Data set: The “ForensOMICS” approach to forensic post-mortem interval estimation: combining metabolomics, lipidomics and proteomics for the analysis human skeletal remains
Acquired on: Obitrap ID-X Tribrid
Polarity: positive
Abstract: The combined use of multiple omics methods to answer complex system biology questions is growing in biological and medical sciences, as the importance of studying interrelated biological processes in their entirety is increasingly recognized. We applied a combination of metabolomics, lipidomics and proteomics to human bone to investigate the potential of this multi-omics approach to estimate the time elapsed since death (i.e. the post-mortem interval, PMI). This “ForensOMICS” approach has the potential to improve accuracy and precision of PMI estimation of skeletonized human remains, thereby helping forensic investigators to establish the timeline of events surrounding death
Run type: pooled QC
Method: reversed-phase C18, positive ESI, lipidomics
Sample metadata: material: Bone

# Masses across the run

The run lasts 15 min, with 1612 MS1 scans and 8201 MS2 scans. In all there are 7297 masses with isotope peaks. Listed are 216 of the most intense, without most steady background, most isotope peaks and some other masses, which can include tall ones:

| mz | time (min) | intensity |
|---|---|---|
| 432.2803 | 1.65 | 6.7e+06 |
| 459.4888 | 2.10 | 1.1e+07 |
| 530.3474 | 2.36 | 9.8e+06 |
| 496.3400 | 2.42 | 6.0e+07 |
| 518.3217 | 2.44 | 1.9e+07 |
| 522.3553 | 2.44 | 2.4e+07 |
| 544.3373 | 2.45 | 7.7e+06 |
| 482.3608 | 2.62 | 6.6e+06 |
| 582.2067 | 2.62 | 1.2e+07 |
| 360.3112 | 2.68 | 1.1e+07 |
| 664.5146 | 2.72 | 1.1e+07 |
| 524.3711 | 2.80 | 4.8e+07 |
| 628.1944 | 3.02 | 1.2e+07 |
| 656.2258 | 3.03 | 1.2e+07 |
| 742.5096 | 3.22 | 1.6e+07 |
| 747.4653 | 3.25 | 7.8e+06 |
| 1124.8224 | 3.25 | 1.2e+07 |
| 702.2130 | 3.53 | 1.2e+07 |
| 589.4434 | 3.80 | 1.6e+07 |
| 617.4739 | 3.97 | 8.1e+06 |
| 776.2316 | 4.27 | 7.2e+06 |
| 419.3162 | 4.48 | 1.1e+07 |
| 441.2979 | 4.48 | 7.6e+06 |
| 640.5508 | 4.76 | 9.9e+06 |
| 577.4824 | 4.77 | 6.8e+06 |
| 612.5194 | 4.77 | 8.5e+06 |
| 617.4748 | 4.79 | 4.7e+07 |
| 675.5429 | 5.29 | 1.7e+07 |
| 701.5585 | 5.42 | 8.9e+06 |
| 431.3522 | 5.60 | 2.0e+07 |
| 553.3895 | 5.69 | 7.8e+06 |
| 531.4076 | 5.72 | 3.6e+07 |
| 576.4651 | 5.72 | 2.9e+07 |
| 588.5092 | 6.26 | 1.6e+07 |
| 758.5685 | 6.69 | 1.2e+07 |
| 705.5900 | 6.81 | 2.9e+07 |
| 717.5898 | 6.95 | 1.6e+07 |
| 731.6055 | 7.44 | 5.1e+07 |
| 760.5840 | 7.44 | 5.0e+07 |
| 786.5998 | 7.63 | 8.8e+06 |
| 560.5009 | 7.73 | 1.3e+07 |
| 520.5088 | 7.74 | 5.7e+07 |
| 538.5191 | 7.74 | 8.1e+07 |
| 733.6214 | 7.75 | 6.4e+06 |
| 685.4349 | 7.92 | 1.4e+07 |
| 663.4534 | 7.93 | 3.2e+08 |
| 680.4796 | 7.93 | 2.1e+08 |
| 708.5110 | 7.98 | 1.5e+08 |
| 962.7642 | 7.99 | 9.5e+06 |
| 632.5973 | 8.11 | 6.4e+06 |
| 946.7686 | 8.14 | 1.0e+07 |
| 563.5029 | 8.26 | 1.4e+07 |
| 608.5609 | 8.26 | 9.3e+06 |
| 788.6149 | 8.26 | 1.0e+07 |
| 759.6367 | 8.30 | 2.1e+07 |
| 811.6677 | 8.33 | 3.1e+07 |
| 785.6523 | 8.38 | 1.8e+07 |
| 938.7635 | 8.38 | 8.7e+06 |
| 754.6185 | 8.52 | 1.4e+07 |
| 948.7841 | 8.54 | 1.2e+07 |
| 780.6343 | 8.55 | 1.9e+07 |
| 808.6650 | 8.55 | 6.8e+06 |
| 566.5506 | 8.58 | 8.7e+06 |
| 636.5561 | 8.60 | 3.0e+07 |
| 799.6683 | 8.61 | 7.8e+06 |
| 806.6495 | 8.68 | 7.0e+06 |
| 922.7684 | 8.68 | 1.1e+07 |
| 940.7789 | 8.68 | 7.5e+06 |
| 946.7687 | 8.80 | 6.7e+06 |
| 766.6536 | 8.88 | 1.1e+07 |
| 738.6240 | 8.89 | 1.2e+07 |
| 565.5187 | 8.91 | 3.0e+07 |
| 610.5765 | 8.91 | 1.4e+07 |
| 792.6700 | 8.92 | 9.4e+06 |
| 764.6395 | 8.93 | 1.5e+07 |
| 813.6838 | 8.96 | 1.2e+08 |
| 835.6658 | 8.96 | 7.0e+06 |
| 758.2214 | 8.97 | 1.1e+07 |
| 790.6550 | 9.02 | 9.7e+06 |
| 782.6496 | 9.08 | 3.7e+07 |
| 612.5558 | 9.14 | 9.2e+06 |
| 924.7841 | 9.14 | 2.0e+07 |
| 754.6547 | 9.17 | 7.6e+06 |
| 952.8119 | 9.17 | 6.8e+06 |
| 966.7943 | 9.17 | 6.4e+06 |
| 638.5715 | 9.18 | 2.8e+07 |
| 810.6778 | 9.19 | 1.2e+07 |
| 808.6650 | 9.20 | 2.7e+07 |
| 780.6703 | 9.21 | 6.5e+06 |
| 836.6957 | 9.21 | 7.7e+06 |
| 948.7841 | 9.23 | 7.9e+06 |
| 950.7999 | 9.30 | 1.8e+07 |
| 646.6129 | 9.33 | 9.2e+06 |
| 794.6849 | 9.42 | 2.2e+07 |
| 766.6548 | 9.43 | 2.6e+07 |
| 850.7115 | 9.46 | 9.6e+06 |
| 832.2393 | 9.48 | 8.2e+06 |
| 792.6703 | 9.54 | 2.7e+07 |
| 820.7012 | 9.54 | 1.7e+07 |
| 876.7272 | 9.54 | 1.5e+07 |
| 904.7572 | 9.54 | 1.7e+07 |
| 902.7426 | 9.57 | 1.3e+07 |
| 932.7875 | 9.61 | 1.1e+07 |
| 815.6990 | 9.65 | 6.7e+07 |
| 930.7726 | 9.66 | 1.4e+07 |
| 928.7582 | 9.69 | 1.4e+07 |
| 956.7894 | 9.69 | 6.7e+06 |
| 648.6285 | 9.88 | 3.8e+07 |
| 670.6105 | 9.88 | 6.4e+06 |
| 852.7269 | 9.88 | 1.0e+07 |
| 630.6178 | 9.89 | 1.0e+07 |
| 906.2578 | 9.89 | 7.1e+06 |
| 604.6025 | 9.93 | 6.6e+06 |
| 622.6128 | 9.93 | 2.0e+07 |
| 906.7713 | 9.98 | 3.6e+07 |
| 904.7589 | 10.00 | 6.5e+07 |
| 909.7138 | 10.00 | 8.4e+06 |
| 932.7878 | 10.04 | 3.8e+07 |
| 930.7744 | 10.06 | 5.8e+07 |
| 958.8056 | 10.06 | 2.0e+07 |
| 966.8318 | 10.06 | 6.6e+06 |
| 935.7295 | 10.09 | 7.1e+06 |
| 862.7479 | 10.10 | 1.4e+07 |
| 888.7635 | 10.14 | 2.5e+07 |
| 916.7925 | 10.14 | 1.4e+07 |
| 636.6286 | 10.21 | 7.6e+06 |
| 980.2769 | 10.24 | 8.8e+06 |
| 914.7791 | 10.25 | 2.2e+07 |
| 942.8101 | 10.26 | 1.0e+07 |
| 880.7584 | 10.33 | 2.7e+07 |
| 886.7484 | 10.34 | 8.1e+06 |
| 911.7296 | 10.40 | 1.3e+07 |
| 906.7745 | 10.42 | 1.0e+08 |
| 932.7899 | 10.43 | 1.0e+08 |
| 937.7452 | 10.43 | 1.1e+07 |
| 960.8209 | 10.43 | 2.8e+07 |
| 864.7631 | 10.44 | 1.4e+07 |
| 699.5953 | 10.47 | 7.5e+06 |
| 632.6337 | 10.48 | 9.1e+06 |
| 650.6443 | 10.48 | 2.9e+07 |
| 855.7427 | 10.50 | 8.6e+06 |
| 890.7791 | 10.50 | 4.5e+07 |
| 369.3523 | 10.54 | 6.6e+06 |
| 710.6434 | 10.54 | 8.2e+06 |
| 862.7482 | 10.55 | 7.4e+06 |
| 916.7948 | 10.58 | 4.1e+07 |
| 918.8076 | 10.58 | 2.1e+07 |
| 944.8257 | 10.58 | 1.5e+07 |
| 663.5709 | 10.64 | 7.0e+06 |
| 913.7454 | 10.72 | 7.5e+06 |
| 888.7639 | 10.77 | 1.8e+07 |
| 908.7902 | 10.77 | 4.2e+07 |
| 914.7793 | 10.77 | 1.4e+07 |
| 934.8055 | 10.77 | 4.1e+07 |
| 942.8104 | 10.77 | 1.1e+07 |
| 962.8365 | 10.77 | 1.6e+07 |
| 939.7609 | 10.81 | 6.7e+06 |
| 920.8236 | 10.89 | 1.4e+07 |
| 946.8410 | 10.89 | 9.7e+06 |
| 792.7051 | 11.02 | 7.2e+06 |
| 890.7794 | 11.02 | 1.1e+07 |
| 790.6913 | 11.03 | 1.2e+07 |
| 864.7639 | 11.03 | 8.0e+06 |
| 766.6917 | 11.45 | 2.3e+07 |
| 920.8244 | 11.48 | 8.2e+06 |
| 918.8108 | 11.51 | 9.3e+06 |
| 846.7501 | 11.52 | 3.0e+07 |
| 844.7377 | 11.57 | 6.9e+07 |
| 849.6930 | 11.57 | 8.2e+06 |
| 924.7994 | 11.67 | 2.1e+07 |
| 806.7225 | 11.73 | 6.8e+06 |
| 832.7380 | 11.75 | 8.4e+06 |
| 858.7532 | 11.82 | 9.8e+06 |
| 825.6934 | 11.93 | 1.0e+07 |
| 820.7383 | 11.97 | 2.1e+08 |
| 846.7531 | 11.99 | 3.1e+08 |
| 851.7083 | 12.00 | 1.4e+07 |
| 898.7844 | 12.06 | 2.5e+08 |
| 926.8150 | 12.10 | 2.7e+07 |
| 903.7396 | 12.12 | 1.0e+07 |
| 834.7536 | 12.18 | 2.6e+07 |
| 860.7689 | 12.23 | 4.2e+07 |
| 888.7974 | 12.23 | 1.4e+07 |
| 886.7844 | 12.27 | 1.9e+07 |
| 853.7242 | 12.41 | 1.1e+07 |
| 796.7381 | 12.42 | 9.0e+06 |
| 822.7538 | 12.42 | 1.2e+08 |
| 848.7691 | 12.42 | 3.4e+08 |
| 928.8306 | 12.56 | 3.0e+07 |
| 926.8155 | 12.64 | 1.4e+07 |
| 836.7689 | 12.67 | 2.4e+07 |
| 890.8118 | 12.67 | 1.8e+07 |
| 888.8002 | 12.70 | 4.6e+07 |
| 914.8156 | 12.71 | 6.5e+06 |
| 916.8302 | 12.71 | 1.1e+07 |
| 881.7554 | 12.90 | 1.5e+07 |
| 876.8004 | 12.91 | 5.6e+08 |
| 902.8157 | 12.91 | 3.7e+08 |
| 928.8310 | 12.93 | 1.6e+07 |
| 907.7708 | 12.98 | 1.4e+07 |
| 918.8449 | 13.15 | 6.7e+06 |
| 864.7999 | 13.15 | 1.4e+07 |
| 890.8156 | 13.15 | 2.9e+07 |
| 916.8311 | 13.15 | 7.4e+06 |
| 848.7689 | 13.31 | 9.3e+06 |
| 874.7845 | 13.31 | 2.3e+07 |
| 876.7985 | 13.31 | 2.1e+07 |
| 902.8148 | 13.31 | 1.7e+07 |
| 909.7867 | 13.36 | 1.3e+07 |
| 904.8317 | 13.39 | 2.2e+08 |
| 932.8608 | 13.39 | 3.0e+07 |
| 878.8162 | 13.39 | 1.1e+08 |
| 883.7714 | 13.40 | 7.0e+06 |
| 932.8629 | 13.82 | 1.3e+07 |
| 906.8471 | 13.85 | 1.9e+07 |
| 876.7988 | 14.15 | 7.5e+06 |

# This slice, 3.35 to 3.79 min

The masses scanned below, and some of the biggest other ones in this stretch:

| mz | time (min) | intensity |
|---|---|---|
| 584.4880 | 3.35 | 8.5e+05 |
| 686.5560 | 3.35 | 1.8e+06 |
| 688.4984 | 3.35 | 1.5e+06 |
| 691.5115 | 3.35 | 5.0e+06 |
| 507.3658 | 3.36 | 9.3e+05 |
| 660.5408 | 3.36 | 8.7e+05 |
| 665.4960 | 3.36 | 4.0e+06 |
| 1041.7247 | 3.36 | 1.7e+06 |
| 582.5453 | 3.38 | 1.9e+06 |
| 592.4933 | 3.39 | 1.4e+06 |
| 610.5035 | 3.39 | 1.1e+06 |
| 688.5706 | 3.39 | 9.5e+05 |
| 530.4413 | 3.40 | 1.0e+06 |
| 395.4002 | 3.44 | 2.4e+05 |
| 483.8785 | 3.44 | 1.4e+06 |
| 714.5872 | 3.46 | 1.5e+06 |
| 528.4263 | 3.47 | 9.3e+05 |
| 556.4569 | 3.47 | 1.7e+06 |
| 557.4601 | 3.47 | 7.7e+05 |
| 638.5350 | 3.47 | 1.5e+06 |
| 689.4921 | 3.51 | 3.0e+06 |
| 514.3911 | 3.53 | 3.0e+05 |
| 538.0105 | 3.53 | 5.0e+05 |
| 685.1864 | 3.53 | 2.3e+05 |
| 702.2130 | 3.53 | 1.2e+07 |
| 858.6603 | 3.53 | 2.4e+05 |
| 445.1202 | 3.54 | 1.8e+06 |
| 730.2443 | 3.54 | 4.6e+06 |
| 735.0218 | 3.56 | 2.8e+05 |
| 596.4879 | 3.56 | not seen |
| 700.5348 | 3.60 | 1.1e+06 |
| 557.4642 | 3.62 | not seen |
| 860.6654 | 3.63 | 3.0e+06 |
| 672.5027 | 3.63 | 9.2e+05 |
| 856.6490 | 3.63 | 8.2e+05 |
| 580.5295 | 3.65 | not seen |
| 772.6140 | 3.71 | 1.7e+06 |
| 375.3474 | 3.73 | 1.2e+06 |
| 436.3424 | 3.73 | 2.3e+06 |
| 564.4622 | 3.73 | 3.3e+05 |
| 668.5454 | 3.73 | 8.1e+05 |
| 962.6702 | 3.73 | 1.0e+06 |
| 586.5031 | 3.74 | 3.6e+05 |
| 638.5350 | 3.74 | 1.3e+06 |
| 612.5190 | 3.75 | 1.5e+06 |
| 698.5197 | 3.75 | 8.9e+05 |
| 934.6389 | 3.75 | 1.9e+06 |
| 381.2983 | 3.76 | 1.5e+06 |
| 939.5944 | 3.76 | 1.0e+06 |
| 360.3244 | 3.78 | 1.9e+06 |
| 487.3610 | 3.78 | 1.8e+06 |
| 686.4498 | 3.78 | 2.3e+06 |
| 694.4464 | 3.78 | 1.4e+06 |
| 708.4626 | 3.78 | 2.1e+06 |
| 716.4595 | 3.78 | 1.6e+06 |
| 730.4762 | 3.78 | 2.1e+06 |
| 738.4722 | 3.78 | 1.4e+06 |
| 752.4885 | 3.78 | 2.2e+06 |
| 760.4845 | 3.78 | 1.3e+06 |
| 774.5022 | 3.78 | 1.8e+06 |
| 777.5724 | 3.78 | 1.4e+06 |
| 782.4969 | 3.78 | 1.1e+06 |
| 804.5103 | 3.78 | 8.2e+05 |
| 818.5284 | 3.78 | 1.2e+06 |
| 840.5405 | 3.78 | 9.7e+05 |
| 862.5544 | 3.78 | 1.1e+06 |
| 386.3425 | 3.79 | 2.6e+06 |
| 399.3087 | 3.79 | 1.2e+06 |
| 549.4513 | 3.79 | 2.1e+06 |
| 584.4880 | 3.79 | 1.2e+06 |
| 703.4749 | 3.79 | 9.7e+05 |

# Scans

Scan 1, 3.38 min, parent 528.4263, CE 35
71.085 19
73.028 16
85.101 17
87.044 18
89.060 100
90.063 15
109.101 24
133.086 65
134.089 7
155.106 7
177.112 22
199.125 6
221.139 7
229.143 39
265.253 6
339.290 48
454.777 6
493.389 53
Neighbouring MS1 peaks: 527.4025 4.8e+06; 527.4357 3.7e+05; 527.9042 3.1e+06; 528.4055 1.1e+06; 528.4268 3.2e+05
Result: Ion formula probably C30H58NO6+. The spectrum may be mixed.
Peak formulas, by exact mass:
  493.389 C30H53O5+ (H2O + NH3 lost)
  339.290 C21H39O3+
  265.253 C18H33O+
  229.143 C12H21O4+
  155.106 C9H15O2+
  109.101 C8H13+
  87.044 C4H7O2+
  85.101 C6H13+
  73.028 C3H5O2+
  71.085 C5H11+

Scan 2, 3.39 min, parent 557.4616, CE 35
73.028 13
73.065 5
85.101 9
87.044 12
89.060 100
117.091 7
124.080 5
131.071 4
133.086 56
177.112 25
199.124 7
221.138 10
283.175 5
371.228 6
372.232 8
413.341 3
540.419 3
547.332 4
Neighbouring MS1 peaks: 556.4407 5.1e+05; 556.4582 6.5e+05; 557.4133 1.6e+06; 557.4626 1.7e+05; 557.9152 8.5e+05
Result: Fragments with one fitting formula: 117.091 C6H13O2+, 89.060 C4H9O2+, 87.044 C4H7O2+, 85.101 C6H13+, 73.028 C3H5O2+. The spectrum may be mixed.

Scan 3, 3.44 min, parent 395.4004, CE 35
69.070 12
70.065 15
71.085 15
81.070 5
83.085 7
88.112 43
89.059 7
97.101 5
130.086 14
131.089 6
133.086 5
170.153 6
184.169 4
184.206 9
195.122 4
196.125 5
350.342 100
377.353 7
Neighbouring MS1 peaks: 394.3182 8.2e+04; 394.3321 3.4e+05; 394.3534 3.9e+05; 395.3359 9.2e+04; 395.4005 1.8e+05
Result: Tentative formulas, best first: C25H51N2O+ 0.15. Mass differences fit C2H7N to 350.342. Fragments with one fitting formula: 170.153 C10H20NO+, 130.086 C6H12NO2+, 97.101 C7H13+, 89.059 C4H9O2+, 88.112 C5H14N+, 83.085 C6H11+, 81.070 C6H9+, 71.085 C5H11+, 70.065 C4H8N+, 69.070 C5H9+.

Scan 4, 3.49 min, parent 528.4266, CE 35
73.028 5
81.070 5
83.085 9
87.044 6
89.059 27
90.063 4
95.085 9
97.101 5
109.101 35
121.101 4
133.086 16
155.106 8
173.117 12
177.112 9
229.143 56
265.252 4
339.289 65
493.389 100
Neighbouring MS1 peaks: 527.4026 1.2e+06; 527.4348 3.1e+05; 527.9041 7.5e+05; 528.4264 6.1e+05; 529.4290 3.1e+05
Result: Ion C30H58NO6+, likely [M+NH4]+ of C30H54O6; structure open. Class: Glycerolipids.
Peak formulas, by exact mass:
  493.389 C30H53O5+ (H2O + NH3 lost)
  339.289 C21H39O3+
  265.252 C18H33O+
  229.143 C12H21O4+
  173.117 C9H17O3+
  155.106 C9H15O2+
  121.101 C9H13+
  109.101 C8H13+
  97.101 C7H13+
  95.085 C7H11+
  87.044 C4H7O2+
  83.085 C6H11+
  81.070 C6H9+
  73.028 C3H5O2+

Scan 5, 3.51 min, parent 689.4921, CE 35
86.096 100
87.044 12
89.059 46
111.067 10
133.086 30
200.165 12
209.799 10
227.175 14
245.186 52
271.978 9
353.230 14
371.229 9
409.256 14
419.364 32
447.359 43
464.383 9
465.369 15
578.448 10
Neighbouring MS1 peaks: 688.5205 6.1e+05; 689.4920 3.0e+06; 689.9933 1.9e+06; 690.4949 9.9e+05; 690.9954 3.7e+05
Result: Fragments with one fitting formula: 89.059 C4H9O2+, 87.044 C4H7O2+, 86.096 C5H12N+.

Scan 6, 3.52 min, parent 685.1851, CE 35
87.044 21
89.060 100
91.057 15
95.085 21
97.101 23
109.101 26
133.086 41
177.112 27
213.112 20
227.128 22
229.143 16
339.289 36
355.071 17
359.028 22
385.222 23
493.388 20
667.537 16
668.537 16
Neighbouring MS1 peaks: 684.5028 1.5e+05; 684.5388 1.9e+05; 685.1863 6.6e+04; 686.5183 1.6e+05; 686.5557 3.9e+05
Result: Fragments with one fitting formula: 109.101 C8H13+, 97.101 C7H13+, 95.085 C7H11+, 89.060 C4H9O2+, 87.044 C4H7O2+. The spectrum may be mixed.

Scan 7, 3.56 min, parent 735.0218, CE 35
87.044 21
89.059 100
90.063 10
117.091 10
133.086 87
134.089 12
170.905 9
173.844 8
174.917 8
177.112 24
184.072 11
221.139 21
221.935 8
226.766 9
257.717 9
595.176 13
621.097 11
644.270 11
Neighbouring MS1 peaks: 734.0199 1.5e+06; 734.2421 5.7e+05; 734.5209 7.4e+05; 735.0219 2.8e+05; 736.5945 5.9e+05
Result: Fragments with one fitting formula: 117.091 C6H13O2+, 89.059 C4H9O2+, 87.044 C4H7O2+. The spectrum may be mixed.

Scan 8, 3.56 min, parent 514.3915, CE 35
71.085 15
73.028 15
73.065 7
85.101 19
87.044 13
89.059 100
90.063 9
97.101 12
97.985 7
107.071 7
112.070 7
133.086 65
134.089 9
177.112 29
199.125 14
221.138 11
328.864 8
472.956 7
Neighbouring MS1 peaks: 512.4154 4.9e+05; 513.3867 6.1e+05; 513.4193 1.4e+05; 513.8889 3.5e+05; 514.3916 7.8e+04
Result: Fragments with one fitting formula: 107.071 C4H11O3+, 97.101 C7H13+, 89.059 C4H9O2+, 87.044 C4H7O2+, 85.101 C6H13+, 73.065 C4H9O+, 73.028 C3H5O2+, 71.085 C5H11+. The spectrum may be mixed.

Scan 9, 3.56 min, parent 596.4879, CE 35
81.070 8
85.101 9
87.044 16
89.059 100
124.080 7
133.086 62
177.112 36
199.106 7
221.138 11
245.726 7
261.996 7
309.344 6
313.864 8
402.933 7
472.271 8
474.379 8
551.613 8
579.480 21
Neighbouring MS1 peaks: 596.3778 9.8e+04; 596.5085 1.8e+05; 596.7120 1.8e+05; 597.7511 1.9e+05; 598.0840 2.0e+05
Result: Ion formula probably C35H66NO6+. The call may need more than this one scan.
Peak formulas, by exact mass:
  474.379 C26H52NO6+
  87.044 C4H7O2+
  85.101 C6H13+
  81.070 C6H9+

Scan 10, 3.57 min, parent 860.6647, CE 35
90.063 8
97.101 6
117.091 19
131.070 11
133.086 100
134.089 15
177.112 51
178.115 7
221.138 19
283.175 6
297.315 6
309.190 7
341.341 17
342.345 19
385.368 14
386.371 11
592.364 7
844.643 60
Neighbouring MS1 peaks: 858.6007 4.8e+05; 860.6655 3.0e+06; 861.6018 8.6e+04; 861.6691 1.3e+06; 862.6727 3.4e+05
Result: Tentatively CCCCCCCCCCCCCCCCCCOCCOCCOCCOCCOCCOCCOCCOCCOCCOCCOCCOCCOCCO or a related isomer (C44H90O14, [M+NH4]+).
Peak formulas, by exact mass:
  385.368 C24H49O3+
  341.341 C22H45O2+
  309.190 C14H29O7+
  297.315 C20H41O+
  283.175 C12H27O7+
  221.138 C10H21O5+
  131.070 C6H11O3+
  117.091 C6H13O2+
  97.101 C7H13+

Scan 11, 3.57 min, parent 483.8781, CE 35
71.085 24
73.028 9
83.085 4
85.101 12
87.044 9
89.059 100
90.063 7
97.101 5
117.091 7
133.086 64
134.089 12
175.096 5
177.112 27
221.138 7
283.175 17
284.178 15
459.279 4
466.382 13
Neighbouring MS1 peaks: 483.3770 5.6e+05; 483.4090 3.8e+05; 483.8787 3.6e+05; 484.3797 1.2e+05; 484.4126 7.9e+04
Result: Fragments with one fitting formula: 117.091 C6H13O2+, 89.059 C4H9O2+, 87.044 C4H7O2+, 85.101 C6H13+, 73.028 C3H5O2+, 71.085 C5H11+. The spectrum may be mixed.

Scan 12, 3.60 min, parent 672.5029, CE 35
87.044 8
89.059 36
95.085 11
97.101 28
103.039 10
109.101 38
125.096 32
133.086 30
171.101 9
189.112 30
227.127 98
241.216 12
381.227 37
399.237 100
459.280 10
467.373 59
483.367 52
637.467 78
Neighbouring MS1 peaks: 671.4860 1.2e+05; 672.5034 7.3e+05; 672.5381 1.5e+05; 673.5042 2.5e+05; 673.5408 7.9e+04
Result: Ion formula probably C37H70NO9+.
Peak formulas, by exact mass:
  637.467 C37H65O8+ (H2O + NH3 lost)
  483.367 C28H51O6+
  467.373 C28H51O5+
  459.280 C23H41NO8+•
  399.237 C21H35O7+
  241.216 C15H29O2+
  227.127 C12H19O4+
  189.112 C9H17O4+
  171.101 C9H15O3+
  125.096 C8H13O+
  109.101 C8H13+
  103.039 C4H7O3+
  97.101 C7H13+
  95.085 C7H11+
  87.044 C4H7O2+

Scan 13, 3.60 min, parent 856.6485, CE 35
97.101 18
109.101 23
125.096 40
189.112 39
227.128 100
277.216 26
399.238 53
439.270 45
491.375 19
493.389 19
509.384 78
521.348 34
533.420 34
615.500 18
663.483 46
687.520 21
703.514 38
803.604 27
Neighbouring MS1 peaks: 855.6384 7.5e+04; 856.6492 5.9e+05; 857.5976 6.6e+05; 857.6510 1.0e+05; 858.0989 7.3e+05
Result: Ion formula probably C48H90NO11+.
Peak formulas, by exact mass:
  803.604 C48H83O9+ (2 H2O + NH3 lost)
  533.420 C33H57O5+
  509.384 C30H53O6+
  493.389 C30H53O5+
  439.270 C24H39O7+
  399.238 C21H35O7+
  277.216 C18H29O2+
  227.128 C12H19O4+
  189.112 C9H17O4+
  125.096 C8H13O+
  109.101 C8H13+
  97.101 C7H13+

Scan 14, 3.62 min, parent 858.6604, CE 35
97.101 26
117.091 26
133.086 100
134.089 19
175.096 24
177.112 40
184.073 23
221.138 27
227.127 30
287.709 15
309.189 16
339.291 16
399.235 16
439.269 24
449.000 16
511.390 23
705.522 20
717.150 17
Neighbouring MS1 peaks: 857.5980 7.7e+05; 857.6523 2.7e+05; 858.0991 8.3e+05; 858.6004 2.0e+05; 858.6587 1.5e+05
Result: Fragments with one fitting formula: 117.091 C6H13O2+, 97.101 C7H13+. The spectrum may be mixed.

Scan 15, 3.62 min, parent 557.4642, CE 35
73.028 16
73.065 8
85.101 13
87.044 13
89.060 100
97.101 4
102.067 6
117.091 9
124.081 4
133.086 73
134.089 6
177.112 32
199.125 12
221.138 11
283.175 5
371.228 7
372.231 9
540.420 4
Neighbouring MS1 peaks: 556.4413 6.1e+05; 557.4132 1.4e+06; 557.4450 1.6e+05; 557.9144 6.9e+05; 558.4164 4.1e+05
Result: Fragments with one fitting formula: 117.091 C6H13O2+, 89.060 C4H9O2+, 87.044 C4H7O2+, 85.101 C6H13+, 73.065 C4H9O+, 73.028 C3H5O2+.

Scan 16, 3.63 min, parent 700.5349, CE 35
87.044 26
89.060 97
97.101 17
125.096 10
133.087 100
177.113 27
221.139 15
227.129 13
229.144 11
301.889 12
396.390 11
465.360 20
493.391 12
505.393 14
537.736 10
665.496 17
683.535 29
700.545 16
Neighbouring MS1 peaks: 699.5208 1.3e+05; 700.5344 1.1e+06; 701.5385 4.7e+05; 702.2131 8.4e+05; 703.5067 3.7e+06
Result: Mass differences fit H2O + NH3 to 665.496. Fragments with one fitting formula: 125.096 C8H13O+, 97.101 C7H13+, 89.060 C4H9O2+, 87.044 C4H7O2+.

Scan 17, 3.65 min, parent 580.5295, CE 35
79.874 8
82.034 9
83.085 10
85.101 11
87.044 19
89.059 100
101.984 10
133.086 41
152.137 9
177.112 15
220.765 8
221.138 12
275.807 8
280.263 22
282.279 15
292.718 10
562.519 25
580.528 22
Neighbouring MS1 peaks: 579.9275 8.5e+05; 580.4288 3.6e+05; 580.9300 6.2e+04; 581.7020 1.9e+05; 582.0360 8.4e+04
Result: Ion formula probably C36H70NO4+. The call may need more than this one scan.
Peak formulas, by exact mass:
  580.528 C36H70NO4+ (precursor)
  562.519 C36H68NO3+ (H2O lost)
  282.279 C18H36NO+
  280.263 C18H34NO+
  87.044 C4H7O2+
  85.101 C6H13+
  83.085 C6H11+

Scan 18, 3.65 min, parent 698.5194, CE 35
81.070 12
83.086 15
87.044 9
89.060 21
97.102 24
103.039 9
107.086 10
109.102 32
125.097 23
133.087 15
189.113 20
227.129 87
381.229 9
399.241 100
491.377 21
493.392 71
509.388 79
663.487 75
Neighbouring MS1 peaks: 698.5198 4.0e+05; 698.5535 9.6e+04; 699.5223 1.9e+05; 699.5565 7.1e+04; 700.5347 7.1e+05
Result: Ion formula probably C39H72NO9+.

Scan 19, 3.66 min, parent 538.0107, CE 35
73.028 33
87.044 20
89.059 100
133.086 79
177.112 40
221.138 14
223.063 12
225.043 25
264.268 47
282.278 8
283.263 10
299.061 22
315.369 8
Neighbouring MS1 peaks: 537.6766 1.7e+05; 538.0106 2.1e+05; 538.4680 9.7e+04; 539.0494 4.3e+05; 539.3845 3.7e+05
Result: Fragments with one fitting formula: 89.059 C4H9O2+, 87.044 C4H7O2+, 73.028 C3H5O2+. The spectrum may be mixed.

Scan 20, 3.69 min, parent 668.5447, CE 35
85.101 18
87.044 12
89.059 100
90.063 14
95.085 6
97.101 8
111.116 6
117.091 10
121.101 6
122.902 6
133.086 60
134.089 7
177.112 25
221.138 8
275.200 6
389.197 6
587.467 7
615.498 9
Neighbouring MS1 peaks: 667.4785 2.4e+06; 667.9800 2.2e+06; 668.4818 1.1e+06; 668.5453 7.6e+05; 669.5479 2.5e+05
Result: Ion formula probably C39H74NO7+. The spectrum may be mixed.
Peak formulas, by exact mass:
  615.498 C39H67O5+ (2 H2O + NH3 lost)
  587.467 C37H63O5+
  275.200 C18H27O2+
  121.101 C9H13+
  117.091 C6H13O2+
  111.116 C8H15+
  97.101 C7H13+
  95.085 C7H11+
  87.044 C4H7O2+
  85.101 C6H13+

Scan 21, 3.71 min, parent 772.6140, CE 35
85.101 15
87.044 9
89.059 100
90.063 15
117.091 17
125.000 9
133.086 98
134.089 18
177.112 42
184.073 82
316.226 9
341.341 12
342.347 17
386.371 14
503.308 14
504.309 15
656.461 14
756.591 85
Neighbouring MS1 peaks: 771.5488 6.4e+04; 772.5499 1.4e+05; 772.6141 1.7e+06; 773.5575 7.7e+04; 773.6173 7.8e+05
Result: Fragments with one fitting formula: 117.091 C6H13O2+, 89.059 C4H9O2+, 87.044 C4H7O2+, 85.101 C6H13+.

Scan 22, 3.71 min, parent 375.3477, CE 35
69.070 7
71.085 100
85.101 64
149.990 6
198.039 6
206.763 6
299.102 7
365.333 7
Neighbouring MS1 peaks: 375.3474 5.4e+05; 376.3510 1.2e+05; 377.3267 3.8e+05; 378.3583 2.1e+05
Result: Ion formula probably C22H47O4+. A better scan would help confirm this.
Peak formulas, by exact mass:
  85.101 C6H13+
  71.085 C5H11+
  69.070 C5H9+

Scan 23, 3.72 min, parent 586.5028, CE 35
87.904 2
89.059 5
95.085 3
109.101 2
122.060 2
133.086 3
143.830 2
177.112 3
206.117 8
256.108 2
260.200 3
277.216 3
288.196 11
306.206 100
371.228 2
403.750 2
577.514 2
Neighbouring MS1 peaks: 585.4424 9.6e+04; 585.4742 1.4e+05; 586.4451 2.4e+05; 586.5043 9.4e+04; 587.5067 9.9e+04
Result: Unknown. The spectrum may be mixed.

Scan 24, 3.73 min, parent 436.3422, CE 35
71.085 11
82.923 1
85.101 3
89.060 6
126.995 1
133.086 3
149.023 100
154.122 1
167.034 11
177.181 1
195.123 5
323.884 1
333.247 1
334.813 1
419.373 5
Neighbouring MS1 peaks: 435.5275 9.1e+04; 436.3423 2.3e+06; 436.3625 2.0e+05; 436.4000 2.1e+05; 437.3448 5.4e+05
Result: Ion C26H46NO4+, likely [M+NH4]+ of C26H42O4; structure open. Class: Benzene and substituted derivatives.
Structure candidates for C26H42O4 [M+NH4]+, most likely first:
  Dinonyl phthalate, CCCCCCCCCOC(=O)c1ccccc1C(=O)OCCCCCCCCC 0.10
  dinonan-2-yl benzene-1,3-dicarboxylate, CCCCCCCC(C)OC(=O)c1cccc(C(=O)OC(C)CCCCCCC)c1 0.03
  Di(2,6-dimethyl-4-heptyl) phthalate, CC(C)CC(CC(C)C)OC(=O)c1ccccc1C(=O)OC(CC(C)C)CC(C)C 0.03
  something else 0.84
Peak formulas, by exact mass:
  167.034 C8H7O4+
  149.023 C8H5O3+
  71.085 C5H11+

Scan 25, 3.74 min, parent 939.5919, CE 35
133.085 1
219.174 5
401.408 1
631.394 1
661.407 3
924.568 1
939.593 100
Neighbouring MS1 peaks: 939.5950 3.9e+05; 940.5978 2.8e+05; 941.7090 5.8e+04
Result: Ion formula probably C56H84NaO10+.
Structure candidates for C56H84O10 [M+Na]+, most likely first:
  CC(C)(C)c1cc(CCC(=O)OCC(CO)(COC(=O)CCc2cc(C(C)(C)C)c(O)c(C(C)(C)C)c2)COC(=O)CCc2cc(C(C)(C)C)c(O)c(C(C)(C)C)c2)cc(C(C)(C)C)c1O 0.39
  something else 0.61
Peak formulas, by exact mass:
  939.593 C56H84NaO10+ (precursor)
  924.568 C55H81NaO10+•
  631.394 C38H56NaO6+
  219.174 C15H23O+

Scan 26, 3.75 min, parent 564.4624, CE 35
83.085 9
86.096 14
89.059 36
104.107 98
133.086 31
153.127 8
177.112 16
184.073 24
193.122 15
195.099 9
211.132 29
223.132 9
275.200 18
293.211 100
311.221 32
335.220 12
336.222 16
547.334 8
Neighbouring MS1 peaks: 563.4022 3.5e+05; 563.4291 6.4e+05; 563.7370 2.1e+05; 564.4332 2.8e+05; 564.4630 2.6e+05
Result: Fragments with one fitting formula: 153.127 C10H17O+, 104.107 C5H14NO+, 89.059 C4H9O2+, 86.096 C5H12N+, 83.085 C6H11+. The spectrum may be mixed.

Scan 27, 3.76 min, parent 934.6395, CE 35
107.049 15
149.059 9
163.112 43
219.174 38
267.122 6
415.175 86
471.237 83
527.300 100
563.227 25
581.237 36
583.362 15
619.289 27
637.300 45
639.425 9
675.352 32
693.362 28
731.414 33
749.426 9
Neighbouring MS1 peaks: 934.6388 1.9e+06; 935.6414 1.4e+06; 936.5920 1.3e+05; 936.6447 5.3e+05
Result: Tentatively CC(C)(C)c1cc(CCC(=O)OCC(CO)(COC(=O)CCc2cc(C(C)(C)C)c(O)c(C(C)(C)C)c2)COC(=O)CCc2cc(C(C)(C)C)c(O)c(C(C)(C)C)c2)cc(C(C)(C)C)c1O or a related isomer (C56H84O10, [M+NH4]+).
Structure candidates for C56H84O10 [M+NH4]+, most likely first:
  CC(C)(C)c1cc(CCC(=O)OCC(CO)(COC(=O)CCc2cc(C(C)(C)C)c(O)c(C(C)(C)C)c2)COC(=O)CCc2cc(C(C)(C)C)c(O)c(C(C)(C)C)c2)cc(C(C)(C)C)c1O 0.40
  something else 0.60
Peak formulas, by exact mass:
  749.426 C44H61O10+
  693.362 C40H53O10+
  639.425 C39H59O7+
  637.300 C36H45O10+
  583.362 C35H51O7+
  581.237 C32H37O10+
  527.300 C31H43O7+
  471.237 C27H35O7+
  415.175 C23H27O7+
  267.122 C14H19O5+
  219.174 C15H23O+
  163.112 C11H15O+
  149.059 C9H9O2+
  107.049 C7H7O+

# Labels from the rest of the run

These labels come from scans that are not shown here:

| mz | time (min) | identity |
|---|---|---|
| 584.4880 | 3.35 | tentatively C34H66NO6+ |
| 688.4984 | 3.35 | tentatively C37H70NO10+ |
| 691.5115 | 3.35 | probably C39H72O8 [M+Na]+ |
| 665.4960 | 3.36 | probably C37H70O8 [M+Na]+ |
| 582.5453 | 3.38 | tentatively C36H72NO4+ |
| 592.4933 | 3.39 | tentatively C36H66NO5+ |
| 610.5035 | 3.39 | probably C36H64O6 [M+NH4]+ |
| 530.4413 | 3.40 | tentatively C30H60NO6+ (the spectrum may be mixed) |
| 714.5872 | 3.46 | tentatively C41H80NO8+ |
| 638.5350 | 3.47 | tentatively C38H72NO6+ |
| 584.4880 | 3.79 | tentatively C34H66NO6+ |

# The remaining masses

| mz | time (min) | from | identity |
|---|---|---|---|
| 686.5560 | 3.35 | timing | probably [M+NH4]+ of the molecule that gives 691.5115 (C39H72O8) |
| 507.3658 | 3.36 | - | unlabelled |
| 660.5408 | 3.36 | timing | probably [M+NH4]+ of the molecule that gives 665.4960 (C37H70O8) |
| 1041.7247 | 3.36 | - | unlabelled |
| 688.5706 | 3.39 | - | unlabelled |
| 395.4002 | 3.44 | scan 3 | unlabelled |
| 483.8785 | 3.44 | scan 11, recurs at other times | unlabelled (perhaps background, or a peak's tail) |
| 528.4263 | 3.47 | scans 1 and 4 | probably C30H54O6 [M+NH4]+ |
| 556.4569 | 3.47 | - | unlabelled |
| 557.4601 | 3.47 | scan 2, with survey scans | probably an isotope peak of 556.4569 |
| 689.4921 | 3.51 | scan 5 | unlabelled |
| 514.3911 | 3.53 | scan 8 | unlabelled |
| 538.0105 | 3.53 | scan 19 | unlabelled |
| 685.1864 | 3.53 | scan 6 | unlabelled |
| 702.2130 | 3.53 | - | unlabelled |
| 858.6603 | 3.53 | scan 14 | unlabelled |
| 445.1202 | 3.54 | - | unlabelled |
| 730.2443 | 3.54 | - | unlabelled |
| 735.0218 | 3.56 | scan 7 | unlabelled |
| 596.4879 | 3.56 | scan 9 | tentatively C35H66NO6+ (not in the survey scan, so doubtful) |
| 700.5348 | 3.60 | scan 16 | unlabelled |
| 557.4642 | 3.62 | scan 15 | unlabelled |
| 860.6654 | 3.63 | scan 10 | tentatively CCCCCCCCCCCCCCCCCCOCCOCCOCCOCCOCCOCCOCCOCCOCCOCCOCCOCCOCCO or an isomer, C44H90O14 [M+NH4]+, usually a lab contaminant |
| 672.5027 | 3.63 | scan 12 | tentatively C37H70NO9+ |
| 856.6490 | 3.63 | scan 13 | tentatively C48H90NO11+ |
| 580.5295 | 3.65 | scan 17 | tentatively C36H70NO4+ (not in the survey scan, so doubtful) |
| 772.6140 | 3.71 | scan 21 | unlabelled |
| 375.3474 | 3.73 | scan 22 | tentatively C22H47O4+ |
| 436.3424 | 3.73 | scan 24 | probably C26H42O4 [M+NH4]+ |
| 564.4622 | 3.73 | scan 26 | unlabelled |
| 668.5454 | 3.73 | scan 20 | tentatively C39H74NO7+ (the spectrum may be mixed) |
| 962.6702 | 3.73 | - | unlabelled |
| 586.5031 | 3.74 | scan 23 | unlabelled |
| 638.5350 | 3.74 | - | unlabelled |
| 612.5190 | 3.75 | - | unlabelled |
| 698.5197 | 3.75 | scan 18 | tentatively C39H72NO9+ |
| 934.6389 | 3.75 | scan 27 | tentatively CC(C)(C)c1cc(CCC(=O)OCC(CO)(COC(=O)CCc2cc(C(C)(C)C)c(O)c(C(C)(C)C)c2)COC(=O)CCc2cc(C(C)(C)C)c(O)c(C(C)(C)C)c2)cc(C(C)(C)C)c1O or an isomer, C56H84O10 [M+NH4]+, usually a lab contaminant |
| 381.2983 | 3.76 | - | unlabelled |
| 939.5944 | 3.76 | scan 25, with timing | probably [M+Na]+ of the molecule that gives 934.6389 (C56H84O10), usually a lab contaminant |
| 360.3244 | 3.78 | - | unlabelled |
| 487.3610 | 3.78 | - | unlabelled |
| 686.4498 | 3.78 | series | probably an ethoxylated polymer, one of a series 44.026 Da apart in neutral mass |
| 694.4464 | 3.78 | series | probably an ethoxylated polymer, one of a series 44.026 Da apart in neutral mass |
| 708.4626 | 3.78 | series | probably an ethoxylated polymer, one of a series 44.026 Da apart in neutral mass |
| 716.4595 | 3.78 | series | probably an ethoxylated polymer, one of a series 44.026 Da apart in neutral mass |
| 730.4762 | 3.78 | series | probably an ethoxylated polymer, one of a series 44.026 Da apart in neutral mass |
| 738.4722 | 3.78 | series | probably an ethoxylated polymer, one of a series 44.026 Da apart in neutral mass |
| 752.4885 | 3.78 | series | probably an ethoxylated polymer, one of a series 44.026 Da apart in neutral mass |
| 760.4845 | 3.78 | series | probably an ethoxylated polymer, one of a series 44.026 Da apart in neutral mass |
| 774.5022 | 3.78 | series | probably an ethoxylated polymer, one of a series 44.026 Da apart in neutral mass |
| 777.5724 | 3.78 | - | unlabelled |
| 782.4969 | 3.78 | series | probably an ethoxylated polymer, one of a series 44.026 Da apart in neutral mass |
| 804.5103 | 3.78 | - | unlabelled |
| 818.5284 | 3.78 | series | probably an ethoxylated polymer, one of a series 44.026 Da apart in neutral mass |
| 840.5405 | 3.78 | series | probably an ethoxylated polymer, one of a series 44.026 Da apart in neutral mass |
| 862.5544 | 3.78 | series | probably an ethoxylated polymer, one of a series 44.026 Da apart in neutral mass |
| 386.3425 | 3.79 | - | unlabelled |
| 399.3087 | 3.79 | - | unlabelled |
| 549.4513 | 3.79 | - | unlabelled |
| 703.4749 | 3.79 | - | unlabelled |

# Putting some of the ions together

- At 3.35 min, 2 masses probably come from one molecule, C39H72O8: 691.5115 [M+Na]+ and 686.5560 [M+NH4]+.
- At 3.36 min, 2 masses probably come from one molecule, C37H70O8: 665.4960 [M+Na]+ and 660.5408 [M+NH4]+.
- At 3.75 min, 2 masses probably come from one molecule, tentatively CC(C)(C)c1cc(CCC(=O)OCC(CO)(COC(=O)CCc2cc(C(C)(C)C)c(O)c(C(C)(C)C)c2)COC(=O)CCc2cc(C(C)(C)C)c(O)c(C(C)(C)C)c2)cc(C(C)(C)C)c1O or an isomer (C56H84O10), usually a lab contaminant: 934.6389 [M+NH4]+ and 939.5944 [M+Na]+.